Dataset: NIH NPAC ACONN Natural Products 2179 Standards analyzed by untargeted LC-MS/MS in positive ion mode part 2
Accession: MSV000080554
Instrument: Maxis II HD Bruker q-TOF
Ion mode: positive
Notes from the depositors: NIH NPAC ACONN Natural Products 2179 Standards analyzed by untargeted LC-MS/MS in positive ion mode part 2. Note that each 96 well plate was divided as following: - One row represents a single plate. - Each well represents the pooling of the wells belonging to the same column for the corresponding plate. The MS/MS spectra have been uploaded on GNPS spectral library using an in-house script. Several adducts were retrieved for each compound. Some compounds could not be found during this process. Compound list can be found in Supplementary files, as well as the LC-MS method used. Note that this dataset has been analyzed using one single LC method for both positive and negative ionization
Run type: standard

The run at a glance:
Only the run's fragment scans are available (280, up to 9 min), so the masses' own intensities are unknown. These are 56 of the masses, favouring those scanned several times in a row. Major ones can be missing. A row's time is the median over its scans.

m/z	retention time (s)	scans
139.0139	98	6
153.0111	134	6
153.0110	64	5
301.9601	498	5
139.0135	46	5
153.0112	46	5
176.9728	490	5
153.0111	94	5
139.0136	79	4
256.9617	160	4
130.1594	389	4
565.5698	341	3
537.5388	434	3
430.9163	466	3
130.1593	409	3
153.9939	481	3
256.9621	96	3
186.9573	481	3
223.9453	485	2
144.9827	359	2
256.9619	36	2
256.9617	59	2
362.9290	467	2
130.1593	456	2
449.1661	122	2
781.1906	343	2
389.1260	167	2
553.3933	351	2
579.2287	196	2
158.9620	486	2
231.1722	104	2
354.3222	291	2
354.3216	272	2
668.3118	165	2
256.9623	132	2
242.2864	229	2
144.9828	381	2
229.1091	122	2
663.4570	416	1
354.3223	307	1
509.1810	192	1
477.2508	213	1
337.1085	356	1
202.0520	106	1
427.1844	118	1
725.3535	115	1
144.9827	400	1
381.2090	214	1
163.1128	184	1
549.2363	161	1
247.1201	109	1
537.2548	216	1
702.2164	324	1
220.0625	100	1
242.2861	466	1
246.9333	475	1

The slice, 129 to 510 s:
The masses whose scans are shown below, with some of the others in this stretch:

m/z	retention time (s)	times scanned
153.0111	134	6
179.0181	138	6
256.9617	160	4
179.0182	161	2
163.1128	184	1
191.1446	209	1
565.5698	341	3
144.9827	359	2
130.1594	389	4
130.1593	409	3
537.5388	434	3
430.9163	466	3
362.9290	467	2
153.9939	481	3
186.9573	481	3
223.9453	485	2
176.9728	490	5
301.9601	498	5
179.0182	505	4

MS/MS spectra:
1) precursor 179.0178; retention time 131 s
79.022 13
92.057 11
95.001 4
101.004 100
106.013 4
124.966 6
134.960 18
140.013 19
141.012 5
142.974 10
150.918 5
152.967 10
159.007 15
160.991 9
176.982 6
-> Ion formula C4H12NaO2S2+; adduct and structure open. Another ion of the same compound would help confirm this.

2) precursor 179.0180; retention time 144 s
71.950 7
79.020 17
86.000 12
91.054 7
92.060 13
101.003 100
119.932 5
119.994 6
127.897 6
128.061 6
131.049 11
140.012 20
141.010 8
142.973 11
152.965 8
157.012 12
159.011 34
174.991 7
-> Ion formula C4H12NaO2S2+; adduct and structure open. Another ion of the same compound would help confirm this.

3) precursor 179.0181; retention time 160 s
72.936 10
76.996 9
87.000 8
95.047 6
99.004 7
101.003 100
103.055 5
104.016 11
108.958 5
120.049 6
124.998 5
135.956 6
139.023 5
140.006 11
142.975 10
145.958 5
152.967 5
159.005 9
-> Ion formula C4H12NaO2S2+; adduct and structure open. Another ion of the same compound would help confirm this.

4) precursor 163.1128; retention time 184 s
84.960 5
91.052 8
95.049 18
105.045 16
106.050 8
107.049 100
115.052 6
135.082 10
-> Ion formula C11H15O+; adduct and structure open.

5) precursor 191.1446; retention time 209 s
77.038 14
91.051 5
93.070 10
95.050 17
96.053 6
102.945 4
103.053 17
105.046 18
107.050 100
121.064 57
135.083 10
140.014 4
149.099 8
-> Ion formula C13H19O+; adduct and structure open.

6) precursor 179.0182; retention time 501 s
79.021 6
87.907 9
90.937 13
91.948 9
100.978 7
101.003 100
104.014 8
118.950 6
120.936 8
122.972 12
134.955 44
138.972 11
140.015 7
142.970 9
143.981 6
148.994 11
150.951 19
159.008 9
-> Ion formula C4H12NaO2S2+; adduct and structure open. Another ion of the same compound would help confirm this.

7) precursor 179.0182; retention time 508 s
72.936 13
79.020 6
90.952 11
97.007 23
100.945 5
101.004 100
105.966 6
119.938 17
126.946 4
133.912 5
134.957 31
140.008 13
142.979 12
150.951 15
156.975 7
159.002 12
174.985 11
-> Ion formula C4H12NaO2S2+; adduct and structure open. Another ion of the same compound would help confirm this.

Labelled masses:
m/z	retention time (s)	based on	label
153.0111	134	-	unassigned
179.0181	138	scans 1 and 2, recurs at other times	probably C4H12NaO2S2+ (perhaps background, or a peak's tail)
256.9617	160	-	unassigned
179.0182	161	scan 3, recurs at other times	probably C4H12NaO2S2+ (perhaps background, or a peak's tail)
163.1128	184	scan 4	C11H15O+
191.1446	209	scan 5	C13H19O+
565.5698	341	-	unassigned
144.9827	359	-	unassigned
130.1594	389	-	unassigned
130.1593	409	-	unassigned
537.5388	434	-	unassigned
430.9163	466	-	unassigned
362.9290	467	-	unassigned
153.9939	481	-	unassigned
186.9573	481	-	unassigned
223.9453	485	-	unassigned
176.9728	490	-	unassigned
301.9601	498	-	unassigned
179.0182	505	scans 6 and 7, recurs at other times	probably C4H12NaO2S2+ (perhaps background, or a peak's tail)